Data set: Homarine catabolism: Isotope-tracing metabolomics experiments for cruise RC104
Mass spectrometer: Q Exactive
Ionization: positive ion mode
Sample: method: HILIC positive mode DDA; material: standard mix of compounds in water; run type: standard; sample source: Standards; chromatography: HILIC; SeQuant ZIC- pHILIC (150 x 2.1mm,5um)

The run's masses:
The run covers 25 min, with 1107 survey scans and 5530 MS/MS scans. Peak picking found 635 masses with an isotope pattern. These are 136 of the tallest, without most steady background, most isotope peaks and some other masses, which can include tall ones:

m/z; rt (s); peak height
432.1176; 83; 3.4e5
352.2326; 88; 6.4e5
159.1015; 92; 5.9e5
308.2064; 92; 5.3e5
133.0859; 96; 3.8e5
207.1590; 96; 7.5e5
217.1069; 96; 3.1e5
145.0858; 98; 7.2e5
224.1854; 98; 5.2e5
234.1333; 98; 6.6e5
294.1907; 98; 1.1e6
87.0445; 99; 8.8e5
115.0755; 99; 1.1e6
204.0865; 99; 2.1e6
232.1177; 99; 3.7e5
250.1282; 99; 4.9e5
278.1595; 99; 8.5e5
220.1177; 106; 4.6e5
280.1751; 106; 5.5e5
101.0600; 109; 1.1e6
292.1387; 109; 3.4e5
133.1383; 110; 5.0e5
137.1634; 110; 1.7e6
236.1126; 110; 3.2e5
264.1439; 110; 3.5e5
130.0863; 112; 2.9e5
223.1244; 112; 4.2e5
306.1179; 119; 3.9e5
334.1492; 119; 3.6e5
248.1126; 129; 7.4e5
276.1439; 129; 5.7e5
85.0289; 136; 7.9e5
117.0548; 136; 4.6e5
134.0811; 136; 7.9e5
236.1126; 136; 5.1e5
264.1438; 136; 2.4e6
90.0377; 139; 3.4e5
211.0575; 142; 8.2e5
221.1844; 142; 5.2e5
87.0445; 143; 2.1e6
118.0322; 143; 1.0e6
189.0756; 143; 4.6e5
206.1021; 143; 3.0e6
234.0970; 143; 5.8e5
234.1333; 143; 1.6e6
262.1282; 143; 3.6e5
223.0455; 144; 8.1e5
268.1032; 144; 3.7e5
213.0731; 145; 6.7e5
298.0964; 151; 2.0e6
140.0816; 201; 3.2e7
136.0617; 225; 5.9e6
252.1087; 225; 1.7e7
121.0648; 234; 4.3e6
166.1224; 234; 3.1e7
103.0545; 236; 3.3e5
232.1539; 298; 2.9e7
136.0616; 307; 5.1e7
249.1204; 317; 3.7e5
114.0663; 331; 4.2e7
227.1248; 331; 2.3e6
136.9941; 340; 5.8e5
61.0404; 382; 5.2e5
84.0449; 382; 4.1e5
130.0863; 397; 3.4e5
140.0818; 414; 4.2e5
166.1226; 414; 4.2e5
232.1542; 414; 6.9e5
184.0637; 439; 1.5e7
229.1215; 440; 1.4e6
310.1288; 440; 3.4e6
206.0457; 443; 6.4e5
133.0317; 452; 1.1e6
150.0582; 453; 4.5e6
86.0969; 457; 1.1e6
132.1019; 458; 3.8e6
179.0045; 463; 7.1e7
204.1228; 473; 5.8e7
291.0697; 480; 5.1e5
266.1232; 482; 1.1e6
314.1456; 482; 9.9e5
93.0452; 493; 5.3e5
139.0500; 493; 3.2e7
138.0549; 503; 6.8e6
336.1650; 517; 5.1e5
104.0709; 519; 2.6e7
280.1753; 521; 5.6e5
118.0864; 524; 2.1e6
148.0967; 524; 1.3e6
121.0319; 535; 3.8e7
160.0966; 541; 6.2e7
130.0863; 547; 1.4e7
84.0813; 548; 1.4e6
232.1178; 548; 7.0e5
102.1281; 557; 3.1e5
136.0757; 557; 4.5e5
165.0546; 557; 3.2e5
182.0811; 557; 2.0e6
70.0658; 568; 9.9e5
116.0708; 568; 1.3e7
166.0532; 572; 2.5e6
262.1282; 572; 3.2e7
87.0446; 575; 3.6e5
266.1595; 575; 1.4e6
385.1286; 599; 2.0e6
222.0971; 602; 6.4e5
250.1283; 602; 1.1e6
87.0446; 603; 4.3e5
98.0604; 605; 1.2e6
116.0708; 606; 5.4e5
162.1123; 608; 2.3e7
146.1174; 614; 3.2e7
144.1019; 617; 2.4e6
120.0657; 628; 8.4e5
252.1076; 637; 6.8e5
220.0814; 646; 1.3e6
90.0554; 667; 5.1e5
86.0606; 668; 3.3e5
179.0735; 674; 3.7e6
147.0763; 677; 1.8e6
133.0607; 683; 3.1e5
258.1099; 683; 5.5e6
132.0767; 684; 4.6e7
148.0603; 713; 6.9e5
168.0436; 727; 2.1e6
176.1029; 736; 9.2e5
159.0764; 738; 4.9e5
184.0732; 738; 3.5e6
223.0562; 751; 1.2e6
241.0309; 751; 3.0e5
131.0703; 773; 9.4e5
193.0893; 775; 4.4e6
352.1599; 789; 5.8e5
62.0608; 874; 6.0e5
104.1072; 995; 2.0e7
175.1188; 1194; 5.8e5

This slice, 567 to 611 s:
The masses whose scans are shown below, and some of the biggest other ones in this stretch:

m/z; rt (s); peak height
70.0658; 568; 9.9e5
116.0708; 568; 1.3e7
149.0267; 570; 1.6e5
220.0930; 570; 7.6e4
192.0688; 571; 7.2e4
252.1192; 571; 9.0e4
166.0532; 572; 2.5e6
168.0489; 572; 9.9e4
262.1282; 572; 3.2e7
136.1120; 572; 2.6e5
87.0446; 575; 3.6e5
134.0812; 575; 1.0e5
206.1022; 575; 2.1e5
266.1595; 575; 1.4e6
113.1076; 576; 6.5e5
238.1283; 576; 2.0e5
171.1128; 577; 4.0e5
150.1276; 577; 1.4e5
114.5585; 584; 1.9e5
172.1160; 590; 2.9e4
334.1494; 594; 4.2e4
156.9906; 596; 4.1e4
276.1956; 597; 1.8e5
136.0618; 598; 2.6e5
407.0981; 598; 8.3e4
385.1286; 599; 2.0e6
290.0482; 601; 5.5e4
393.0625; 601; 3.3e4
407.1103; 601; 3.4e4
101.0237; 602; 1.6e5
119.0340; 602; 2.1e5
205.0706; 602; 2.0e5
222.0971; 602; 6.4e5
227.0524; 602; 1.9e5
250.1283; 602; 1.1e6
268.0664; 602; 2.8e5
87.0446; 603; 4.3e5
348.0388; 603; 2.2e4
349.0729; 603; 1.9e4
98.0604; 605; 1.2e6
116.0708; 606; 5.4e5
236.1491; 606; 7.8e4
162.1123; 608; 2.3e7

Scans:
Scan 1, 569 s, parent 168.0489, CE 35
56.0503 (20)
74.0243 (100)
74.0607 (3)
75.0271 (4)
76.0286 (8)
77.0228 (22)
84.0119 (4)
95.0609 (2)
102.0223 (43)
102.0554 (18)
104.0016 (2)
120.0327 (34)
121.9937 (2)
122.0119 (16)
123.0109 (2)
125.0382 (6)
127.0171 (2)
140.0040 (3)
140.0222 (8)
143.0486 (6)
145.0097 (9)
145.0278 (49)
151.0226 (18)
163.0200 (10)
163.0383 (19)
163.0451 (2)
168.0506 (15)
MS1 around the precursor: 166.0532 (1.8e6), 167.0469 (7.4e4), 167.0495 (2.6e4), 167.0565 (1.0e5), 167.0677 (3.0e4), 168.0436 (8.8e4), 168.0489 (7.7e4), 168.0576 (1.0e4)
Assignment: No annotation. The spectrum may be mixed.

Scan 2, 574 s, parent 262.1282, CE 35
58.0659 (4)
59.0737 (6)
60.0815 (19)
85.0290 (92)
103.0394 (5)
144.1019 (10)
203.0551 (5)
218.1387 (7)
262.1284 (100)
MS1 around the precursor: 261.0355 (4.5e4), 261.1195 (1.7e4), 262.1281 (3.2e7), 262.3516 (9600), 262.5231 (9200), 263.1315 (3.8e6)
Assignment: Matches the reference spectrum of CAR 4:1;O2: C11H19NO6, ion [M+H]+. Only the carbons, unsaturation and extra oxygens of the chain are known.
Peaks: m/z 60.0815 C3H10N+; m/z 85.0290 C4H5O2+ (C7H15NO4 lost); m/z 103.0394 C4H7O3+ (C7H13NO3 lost); m/z 144.1019 C7H14NO2+ (C4H6O4 lost); m/z 203.0551 C8H11O6+ (C3H9N lost); m/z 262.1284 C11H20NO6+ (precursor)

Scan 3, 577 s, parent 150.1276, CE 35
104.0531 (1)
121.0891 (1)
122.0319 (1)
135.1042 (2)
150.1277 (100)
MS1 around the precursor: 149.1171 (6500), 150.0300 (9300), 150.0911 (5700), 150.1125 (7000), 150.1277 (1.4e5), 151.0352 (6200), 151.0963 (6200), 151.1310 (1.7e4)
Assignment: The ion is C10H16N+. Confidence 0.99.
Peaks: m/z 121.0891 C8H11N+•; m/z 135.1042 C9H13N+•; m/z 150.1277 C10H16N+ (precursor)

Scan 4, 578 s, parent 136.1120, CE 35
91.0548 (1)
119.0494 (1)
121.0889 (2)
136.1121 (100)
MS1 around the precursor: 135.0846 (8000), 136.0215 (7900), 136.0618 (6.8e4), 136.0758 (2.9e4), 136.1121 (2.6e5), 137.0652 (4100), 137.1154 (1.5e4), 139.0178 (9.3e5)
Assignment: The ion is C9H14N+. Confidence 1.00.
Peaks: m/z 91.0548 C7H7+ (C2H7N lost); m/z 121.0889 C8H11N+•; m/z 136.1121 C9H14N+ (precursor)

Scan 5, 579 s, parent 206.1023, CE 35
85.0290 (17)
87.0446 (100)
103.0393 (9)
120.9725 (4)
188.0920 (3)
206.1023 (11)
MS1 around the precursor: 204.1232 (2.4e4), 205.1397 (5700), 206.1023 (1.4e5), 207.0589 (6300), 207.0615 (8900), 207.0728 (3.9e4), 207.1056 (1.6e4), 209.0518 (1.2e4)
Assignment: The ion is C8H16NO5+. Confidence 0.99.
Possible structures for C8H12O5 [M+NH4]+ (probability): 4-(3-oxobutanoyloxy)butanoic acid, CC(=O)CC(=O)OCCCC(=O)O (in silico): 0.07; 1,4-dioxan-2-yl 3-oxobutanoate, CC(=O)CC(=O)OC1COCCO1: 0.03; other: 0.90
Peaks: m/z 85.0290 C4H5O2+ (C4H11NO3 lost); m/z 87.0446 C4H7O2+ (C4H9NO3 lost); m/z 103.0393 C4H7O3+ (C4H9NO2 lost); m/z 206.1023 C8H16NO5+ (precursor)

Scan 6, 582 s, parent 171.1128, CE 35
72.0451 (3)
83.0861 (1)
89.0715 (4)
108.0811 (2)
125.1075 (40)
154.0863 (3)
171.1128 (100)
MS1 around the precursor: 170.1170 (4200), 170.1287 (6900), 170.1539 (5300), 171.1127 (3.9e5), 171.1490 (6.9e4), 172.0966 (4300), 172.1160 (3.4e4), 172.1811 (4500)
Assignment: Likely formula C8H14N2O2 ([M+H]+, ion C8H15N2O2+). Confidence 0.85. Class: Carboxylic acids and derivatives.
Peaks: m/z 72.0451 C3H6NO+ (C5H9NO lost); m/z 89.0715 C3H9N2O+ (C5H6O lost); m/z 108.0811 C7H10N+ (CH5NO2 lost); m/z 125.1075 C7H13N2+ (CH2O2 lost); m/z 154.0863 C8H12NO2+ (NH3 lost); m/z 171.1128 C8H15N2O2+ (precursor)

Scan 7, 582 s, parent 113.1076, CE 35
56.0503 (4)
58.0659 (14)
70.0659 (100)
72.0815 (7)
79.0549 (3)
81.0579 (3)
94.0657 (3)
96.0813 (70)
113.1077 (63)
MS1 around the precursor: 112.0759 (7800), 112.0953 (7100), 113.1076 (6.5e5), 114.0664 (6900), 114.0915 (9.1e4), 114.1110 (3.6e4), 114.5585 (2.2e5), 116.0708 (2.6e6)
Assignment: Likely formula C6H12N2 ([M+H]+, ion C6H13N2+). Confidence 0.96.
Peaks: m/z 56.0503 C3H6N+ (C3H7N lost); m/z 58.0659 C3H8N+ (C3H5N lost); m/z 70.0659 C4H8N+ (C2H5N lost); m/z 72.0815 C4H10N+ (C2H3N lost); m/z 96.0813 C6H10N+ (NH3 lost); m/z 113.1077 C6H13N2+ (precursor)

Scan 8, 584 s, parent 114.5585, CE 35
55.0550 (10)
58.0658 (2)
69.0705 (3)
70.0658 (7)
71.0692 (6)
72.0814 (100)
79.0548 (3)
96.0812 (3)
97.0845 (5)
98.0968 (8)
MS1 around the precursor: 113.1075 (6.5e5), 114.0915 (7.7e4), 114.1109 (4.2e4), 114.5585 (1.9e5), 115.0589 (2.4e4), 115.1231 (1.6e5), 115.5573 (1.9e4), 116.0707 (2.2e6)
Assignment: No annotation.

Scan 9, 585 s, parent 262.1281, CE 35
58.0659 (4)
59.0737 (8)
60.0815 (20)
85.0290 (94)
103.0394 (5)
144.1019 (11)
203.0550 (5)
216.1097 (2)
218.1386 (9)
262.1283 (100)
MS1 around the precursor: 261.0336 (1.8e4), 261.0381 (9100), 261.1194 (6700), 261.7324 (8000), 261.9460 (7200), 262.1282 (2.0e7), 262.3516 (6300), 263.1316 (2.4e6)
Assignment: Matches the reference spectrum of CAR 4:1;O2: C11H19NO6, ion [M+H]+. Compound class: acylcarnitine.
Peaks: m/z 60.0815 C3H10N+; m/z 85.0290 C4H5O2+ (C7H15NO4 lost); m/z 103.0394 C4H7O3+ (C7H13NO3 lost); m/z 144.1019 C7H14NO2+ (C4H6O4 lost); m/z 203.0550 C8H11O6+ (C3H9N lost); m/z 262.1283 C11H20NO6+ (precursor)

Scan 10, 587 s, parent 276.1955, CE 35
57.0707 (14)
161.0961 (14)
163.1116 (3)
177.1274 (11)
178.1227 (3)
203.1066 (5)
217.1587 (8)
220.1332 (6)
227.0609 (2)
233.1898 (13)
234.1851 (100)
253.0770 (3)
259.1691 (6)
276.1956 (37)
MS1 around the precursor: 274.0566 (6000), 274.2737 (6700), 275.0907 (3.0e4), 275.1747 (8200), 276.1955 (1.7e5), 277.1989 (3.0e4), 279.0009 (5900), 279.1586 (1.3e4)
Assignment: The ion is C17H26NO2+. Confidence 0.93.
Possible structures for C17H25NO2 [M+H]+ (probability): CC(C)(C)c1cc(C2CC(=O)N2)cc(C(C)(C)C)c1O (in silico): 0.10; 3-(3,5-ditert-butyl-2-hydroxyphenyl)prop-2-enamide, CC(C)(C)c1cc(C=CC(N)=O)c(O)c(C(C)(C)C)c1: 0.03; other: 0.87
Peaks: m/z 57.0707 C4H9+; m/z 161.0961 C11H13O+ (C6H13NO lost); m/z 177.1274 C12H17O+ (C5H9NO lost); m/z 203.1066 C13H15O2+ (C4H11N lost); m/z 217.1587 C15H21O+ (C2H5NO lost); m/z 220.1332 C13H18NO2+ (C4H8 lost); m/z 233.1898 C16H25O+ (HNCO lost); m/z 234.1851 C15H24NO+ (C2H2O lost); m/z 259.1691 C17H23O2+ (NH3 lost); m/z 276.1956 C17H26NO2+ (precursor)

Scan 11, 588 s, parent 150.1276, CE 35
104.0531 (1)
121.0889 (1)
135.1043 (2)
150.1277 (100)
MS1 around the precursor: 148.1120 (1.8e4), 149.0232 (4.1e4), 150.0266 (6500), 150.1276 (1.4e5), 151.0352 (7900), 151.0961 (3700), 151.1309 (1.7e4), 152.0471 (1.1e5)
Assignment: The ion is C10H16N+. Confidence 0.98.
Peaks: m/z 121.0889 C8H11N+•; m/z 135.1043 C9H13N+•; m/z 150.1277 C10H16N+ (precursor)

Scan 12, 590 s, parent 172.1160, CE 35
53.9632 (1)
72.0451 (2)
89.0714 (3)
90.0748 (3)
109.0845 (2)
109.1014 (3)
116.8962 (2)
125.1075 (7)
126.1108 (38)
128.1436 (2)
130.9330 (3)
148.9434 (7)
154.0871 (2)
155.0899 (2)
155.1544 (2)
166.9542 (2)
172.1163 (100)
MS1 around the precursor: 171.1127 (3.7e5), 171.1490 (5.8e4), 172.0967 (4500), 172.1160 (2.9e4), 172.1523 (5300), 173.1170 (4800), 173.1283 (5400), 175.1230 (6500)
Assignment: The ion is C8H15N2O2+. The selected precursor is its M+1 isotope peak.

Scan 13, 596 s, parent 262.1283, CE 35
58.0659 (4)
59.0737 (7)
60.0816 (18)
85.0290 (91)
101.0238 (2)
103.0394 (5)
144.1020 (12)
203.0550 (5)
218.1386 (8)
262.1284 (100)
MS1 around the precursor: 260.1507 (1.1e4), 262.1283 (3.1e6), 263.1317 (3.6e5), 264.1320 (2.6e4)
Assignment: CAR 4:1;O2, C11H19NO6, [M+H]+ (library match). The places of the oxygens and of any double bond are not determined. Compound class: acylcarnitine.
Peaks: m/z 60.0816 C3H10N+; m/z 85.0290 C4H5O2+ (C7H15NO4 lost); m/z 101.0238 C4H5O3+ (C7H15NO3 lost); m/z 103.0394 C4H7O3+ (C7H13NO3 lost); m/z 144.1020 C7H14NO2+ (C4H6O4 lost); m/z 203.0550 C8H11O6+ (C3H9N lost); m/z 262.1284 C11H20NO6+ (precursor)

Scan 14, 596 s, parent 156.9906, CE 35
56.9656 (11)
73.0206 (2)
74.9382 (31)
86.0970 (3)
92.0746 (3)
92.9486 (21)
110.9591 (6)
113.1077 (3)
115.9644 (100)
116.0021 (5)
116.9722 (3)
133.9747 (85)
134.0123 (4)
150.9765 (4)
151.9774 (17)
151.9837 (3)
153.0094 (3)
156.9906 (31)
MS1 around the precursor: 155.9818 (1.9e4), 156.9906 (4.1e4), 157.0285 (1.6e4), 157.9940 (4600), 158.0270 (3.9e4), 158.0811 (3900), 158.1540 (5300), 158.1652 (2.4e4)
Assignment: Likely inorganic or metal-containing ion. Confidence 0.80.

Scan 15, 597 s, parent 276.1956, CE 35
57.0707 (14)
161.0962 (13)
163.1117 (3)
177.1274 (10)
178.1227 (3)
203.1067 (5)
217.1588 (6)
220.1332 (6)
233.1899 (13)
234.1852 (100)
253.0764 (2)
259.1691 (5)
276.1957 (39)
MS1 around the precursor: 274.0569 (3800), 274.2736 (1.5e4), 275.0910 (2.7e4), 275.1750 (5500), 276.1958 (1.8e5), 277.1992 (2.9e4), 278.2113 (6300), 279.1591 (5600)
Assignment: The ion is C17H26NO2+. Confidence 0.93.
Possible structures for C17H25NO2 [M+H]+ (probability): CC(C)(C)c1cc(C2CC(=O)N2)cc(C(C)(C)C)c1O (in silico): 0.10; 3-(3,5-ditert-butyl-2-hydroxyphenyl)prop-2-enamide, CC(C)(C)c1cc(C=CC(N)=O)c(O)c(C(C)(C)C)c1: 0.03; other: 0.87
Peaks: m/z 57.0707 C4H9+; m/z 161.0962 C11H13O+ (C6H13NO lost); m/z 177.1274 C12H17O+ (C5H9NO lost); m/z 203.1067 C13H15O2+ (C4H11N lost); m/z 217.1588 C15H21O+ (C2H5NO lost); m/z 220.1332 C13H18NO2+ (C4H8 lost); m/z 233.1899 C16H25O+ (HNCO lost); m/z 234.1852 C15H24NO+ (C2H2O lost); m/z 276.1957 C17H26NO2+ (precursor)

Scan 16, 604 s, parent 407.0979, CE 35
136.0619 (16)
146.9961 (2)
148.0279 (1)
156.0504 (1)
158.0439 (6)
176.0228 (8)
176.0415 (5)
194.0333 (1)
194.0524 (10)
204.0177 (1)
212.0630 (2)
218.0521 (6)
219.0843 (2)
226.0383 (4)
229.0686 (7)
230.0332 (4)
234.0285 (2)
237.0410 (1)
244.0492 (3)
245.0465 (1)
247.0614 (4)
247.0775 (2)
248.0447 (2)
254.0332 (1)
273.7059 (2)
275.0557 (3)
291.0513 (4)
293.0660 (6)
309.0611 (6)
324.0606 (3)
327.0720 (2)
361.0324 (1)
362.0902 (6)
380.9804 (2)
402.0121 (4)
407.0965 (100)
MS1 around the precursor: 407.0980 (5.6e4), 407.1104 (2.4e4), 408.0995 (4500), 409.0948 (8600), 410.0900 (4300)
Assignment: Neutral losses: C5H8O4 to 275.0557. Small ions: 136.0619 C5H6N5+. Possible markers: 136.0619 (protonated adenine).

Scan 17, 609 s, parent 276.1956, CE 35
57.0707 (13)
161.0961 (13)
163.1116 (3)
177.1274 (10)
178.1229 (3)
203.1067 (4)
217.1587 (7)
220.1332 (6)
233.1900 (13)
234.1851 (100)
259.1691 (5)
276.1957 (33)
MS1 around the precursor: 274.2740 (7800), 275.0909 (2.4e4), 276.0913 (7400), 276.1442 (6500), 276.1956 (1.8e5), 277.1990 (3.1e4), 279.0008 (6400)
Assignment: The ion is C17H26NO2+. Confidence 0.93.
Possible structures for C17H25NO2 [M+H]+ (probability): CC(C)(C)c1cc(C2CC(=O)N2)cc(C(C)(C)C)c1O (in silico): 0.10; 3-(3,5-ditert-butyl-2-hydroxyphenyl)prop-2-enamide, CC(C)(C)c1cc(C=CC(N)=O)c(O)c(C(C)(C)C)c1: 0.03; other: 0.87
Peaks: m/z 57.0707 C4H9+; m/z 161.0961 C11H13O+ (C6H13NO lost); m/z 177.1274 C12H17O+ (C5H9NO lost); m/z 203.1067 C13H15O2+ (C4H11N lost); m/z 217.1587 C15H21O+ (C2H5NO lost); m/z 220.1332 C13H18NO2+ (C4H8 lost); m/z 233.1900 C16H25O+ (HNCO lost); m/z 234.1851 C15H24NO+ (C2H2O lost); m/z 276.1957 C17H26NO2+ (precursor)

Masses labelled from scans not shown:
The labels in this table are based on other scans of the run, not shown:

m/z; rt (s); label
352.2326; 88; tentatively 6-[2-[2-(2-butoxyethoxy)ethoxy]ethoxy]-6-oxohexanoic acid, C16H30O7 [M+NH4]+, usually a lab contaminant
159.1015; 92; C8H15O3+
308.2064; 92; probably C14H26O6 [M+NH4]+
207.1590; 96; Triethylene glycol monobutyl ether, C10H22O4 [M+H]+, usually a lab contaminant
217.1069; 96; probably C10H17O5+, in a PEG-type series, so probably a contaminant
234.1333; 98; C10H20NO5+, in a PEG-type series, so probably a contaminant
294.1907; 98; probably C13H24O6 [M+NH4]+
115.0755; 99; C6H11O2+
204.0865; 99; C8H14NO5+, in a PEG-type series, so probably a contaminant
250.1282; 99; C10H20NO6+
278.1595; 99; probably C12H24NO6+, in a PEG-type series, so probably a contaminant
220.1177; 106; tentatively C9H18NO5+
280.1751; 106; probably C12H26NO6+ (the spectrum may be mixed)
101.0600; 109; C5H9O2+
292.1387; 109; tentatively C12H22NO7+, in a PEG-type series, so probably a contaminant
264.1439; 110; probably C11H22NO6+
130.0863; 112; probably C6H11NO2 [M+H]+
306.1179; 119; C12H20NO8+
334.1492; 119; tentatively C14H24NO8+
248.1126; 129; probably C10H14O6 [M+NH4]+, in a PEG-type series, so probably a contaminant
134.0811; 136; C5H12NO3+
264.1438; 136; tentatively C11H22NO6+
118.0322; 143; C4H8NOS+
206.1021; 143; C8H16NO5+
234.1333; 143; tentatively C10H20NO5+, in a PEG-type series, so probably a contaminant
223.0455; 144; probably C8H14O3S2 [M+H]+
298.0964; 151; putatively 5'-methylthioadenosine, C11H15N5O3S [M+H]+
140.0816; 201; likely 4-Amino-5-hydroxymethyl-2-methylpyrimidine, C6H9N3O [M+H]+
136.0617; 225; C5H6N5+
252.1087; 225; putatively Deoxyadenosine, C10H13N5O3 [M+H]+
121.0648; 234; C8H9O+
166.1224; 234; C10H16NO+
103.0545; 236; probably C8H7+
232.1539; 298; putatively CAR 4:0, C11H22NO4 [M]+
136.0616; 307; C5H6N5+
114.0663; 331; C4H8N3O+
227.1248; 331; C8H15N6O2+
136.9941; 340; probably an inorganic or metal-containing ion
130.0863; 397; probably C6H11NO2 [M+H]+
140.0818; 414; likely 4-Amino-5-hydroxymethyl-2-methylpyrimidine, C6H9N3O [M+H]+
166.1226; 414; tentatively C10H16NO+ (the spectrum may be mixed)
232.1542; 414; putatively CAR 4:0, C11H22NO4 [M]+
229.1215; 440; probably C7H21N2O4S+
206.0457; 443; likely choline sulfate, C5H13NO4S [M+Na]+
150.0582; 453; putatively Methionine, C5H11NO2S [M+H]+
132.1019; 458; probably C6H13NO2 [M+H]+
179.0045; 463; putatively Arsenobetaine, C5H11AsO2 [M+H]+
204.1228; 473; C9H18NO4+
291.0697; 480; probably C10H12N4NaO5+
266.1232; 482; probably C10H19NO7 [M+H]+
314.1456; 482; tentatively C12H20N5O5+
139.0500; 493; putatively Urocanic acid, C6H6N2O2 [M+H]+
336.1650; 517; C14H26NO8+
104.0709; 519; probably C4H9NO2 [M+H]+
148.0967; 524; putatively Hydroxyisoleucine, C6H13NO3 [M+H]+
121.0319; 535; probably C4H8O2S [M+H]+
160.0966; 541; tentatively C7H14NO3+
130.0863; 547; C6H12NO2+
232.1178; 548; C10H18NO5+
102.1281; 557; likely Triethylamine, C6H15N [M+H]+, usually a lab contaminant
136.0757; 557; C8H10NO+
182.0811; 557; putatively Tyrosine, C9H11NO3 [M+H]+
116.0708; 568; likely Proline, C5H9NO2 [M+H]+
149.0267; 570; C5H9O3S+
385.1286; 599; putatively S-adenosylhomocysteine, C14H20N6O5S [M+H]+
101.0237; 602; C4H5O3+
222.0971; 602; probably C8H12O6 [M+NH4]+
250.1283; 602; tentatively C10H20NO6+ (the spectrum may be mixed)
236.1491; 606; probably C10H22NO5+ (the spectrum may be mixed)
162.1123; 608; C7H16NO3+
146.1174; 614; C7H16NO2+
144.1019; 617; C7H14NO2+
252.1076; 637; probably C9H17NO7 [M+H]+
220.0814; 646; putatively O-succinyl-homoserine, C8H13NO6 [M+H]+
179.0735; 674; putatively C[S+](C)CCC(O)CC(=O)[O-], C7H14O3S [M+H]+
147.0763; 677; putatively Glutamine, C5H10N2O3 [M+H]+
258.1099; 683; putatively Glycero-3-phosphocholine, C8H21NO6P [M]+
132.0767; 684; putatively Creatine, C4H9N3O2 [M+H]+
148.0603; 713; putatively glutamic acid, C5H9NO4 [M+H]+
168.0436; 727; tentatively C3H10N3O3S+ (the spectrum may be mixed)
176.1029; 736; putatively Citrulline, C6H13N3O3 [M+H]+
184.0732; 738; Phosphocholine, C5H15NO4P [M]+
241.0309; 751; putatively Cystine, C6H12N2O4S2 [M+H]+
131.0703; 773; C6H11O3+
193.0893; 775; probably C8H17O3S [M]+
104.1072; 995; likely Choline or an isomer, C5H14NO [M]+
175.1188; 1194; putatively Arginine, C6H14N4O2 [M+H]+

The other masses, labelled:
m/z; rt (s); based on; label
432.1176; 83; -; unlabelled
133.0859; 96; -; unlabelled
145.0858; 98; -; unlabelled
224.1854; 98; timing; probably [M+NH4]+ of the molecule that gives 207.1590 (Triethylene glycol monobutyl ether), usually a lab contaminant
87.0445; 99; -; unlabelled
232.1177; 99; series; likely an ethoxylated polymer, one of a series with steps of C2H4O
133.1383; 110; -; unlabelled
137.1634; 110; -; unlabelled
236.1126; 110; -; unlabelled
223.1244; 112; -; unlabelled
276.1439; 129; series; likely an ethoxylated polymer, one of a series with steps of C2H4O
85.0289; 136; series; likely an ethoxylated polymer, one of a series with steps of C2H4O
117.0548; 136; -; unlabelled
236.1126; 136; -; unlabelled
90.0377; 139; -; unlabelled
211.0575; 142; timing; probably [M+Na]+ of the molecule that gives 206.1021 (C8H12O5)
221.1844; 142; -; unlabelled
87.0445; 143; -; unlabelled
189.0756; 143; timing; probably [M+H]+ of the molecule that gives 206.1021 (C8H12O5)
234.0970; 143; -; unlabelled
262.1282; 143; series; likely an ethoxylated polymer, one of a series with steps of C2H4O
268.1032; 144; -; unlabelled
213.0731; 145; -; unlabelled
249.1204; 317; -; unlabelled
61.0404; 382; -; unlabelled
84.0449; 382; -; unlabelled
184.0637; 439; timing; probably [M+H]+ of the molecule that gives 206.0457 (likely choline sulfate)
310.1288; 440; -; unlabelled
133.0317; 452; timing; probably [M+H-NH3]+ of the molecule that gives 150.0582 (putatively Methionine)
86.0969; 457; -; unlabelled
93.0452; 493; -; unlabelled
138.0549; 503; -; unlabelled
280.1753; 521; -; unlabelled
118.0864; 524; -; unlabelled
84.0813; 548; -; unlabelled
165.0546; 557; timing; probably [M+H-NH3]+ of the molecule that gives 182.0811 (putatively Tyrosine)
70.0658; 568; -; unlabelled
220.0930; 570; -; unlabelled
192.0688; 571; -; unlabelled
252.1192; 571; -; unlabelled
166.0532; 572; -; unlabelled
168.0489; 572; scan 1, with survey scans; probably an isotope peak of 166.0532
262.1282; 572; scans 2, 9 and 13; putatively CAR 4:1;O2, C11H19NO6 [M+H]+
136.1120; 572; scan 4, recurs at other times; C9H14N+ (perhaps background, or a peak's tail)
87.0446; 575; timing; probably an in-source fragment of the molecule that gives 206.1022 (C8H16NO5+)
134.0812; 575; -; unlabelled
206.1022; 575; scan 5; C8H16NO5+
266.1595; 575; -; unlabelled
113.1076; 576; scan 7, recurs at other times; probably C6H12N2 [M+H]+ (perhaps background, or a peak's tail)
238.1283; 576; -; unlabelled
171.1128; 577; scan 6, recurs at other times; probably C8H14N2O2 [M+H]+ (perhaps background, or a peak's tail)
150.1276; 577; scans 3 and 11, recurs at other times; C10H16N+ (perhaps background, or a peak's tail)
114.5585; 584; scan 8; unlabelled
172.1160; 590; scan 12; perhaps an isotope peak of C8H15N2O2+
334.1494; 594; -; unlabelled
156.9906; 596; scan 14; probably an inorganic or metal-containing ion
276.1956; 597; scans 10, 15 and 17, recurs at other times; C17H26NO2+ (perhaps background, or a peak's tail)
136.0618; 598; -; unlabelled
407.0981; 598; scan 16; unlabelled
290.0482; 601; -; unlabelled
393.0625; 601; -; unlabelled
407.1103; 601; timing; probably [M+Na]+ of the molecule that gives 385.1286 (putatively S-adenosylhomocysteine)
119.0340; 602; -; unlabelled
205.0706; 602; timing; probably [M+H]+ of the molecule that gives 222.0971 (C8H12O6)
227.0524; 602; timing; probably [M+Na]+ of the molecule that gives 222.0971 (C8H12O6)
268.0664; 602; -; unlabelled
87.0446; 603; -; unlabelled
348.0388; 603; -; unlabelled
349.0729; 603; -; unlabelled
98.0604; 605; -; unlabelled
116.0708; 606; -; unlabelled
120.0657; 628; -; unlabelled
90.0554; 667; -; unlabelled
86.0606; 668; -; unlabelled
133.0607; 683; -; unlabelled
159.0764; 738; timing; probably [M+H-NH3]+ of the molecule that gives 176.1029 (putatively Citrulline)
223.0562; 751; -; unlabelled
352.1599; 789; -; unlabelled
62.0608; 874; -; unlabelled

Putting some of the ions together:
- At 96 s, 2 masses probably come from one molecule, Triethylene glycol monobutyl ether (C10H22O4), usually a lab contaminant: 207.1590 [M+H]+ and 224.1854 [M+NH4]+.
- At 143 s, 3 masses probably come from one molecule, C8H12O5: 206.1021 [M+NH4]+, 189.0756 [M+H]+ and 211.0575 [M+Na]+.
- At 443 s, 2 masses probably come from one molecule, likely choline sulfate (C5H13NO4S): 206.0457 [M+Na]+ and 184.0637 [M+H]+.
- At 453 s, 2 masses probably come from one molecule, putatively Methionine (C5H11NO2S): 150.0582 [M+H]+ and 133.0317 [M+H-NH3]+.
- At 557 s, 2 masses probably come from one molecule, putatively Tyrosine (C9H11NO3): 182.0811 [M+H]+ and 165.0546 [M+H-NH3]+.
- At 599 s, 2 masses probably come from one molecule, putatively S-adenosylhomocysteine (C14H20N6O5S): 385.1286 [M+H]+ and 407.1103 [M+Na]+.
- At 602 s, 3 masses probably come from one molecule, C8H12O6: 222.0971 [M+NH4]+, 205.0706 [M+H]+ and 227.0524 [M+Na]+.
- At 736 s, 2 masses probably come from one molecule, putatively Citrulline (C6H13N3O3): 176.1029 [M+H]+ and 159.0764 [M+H-NH3]+.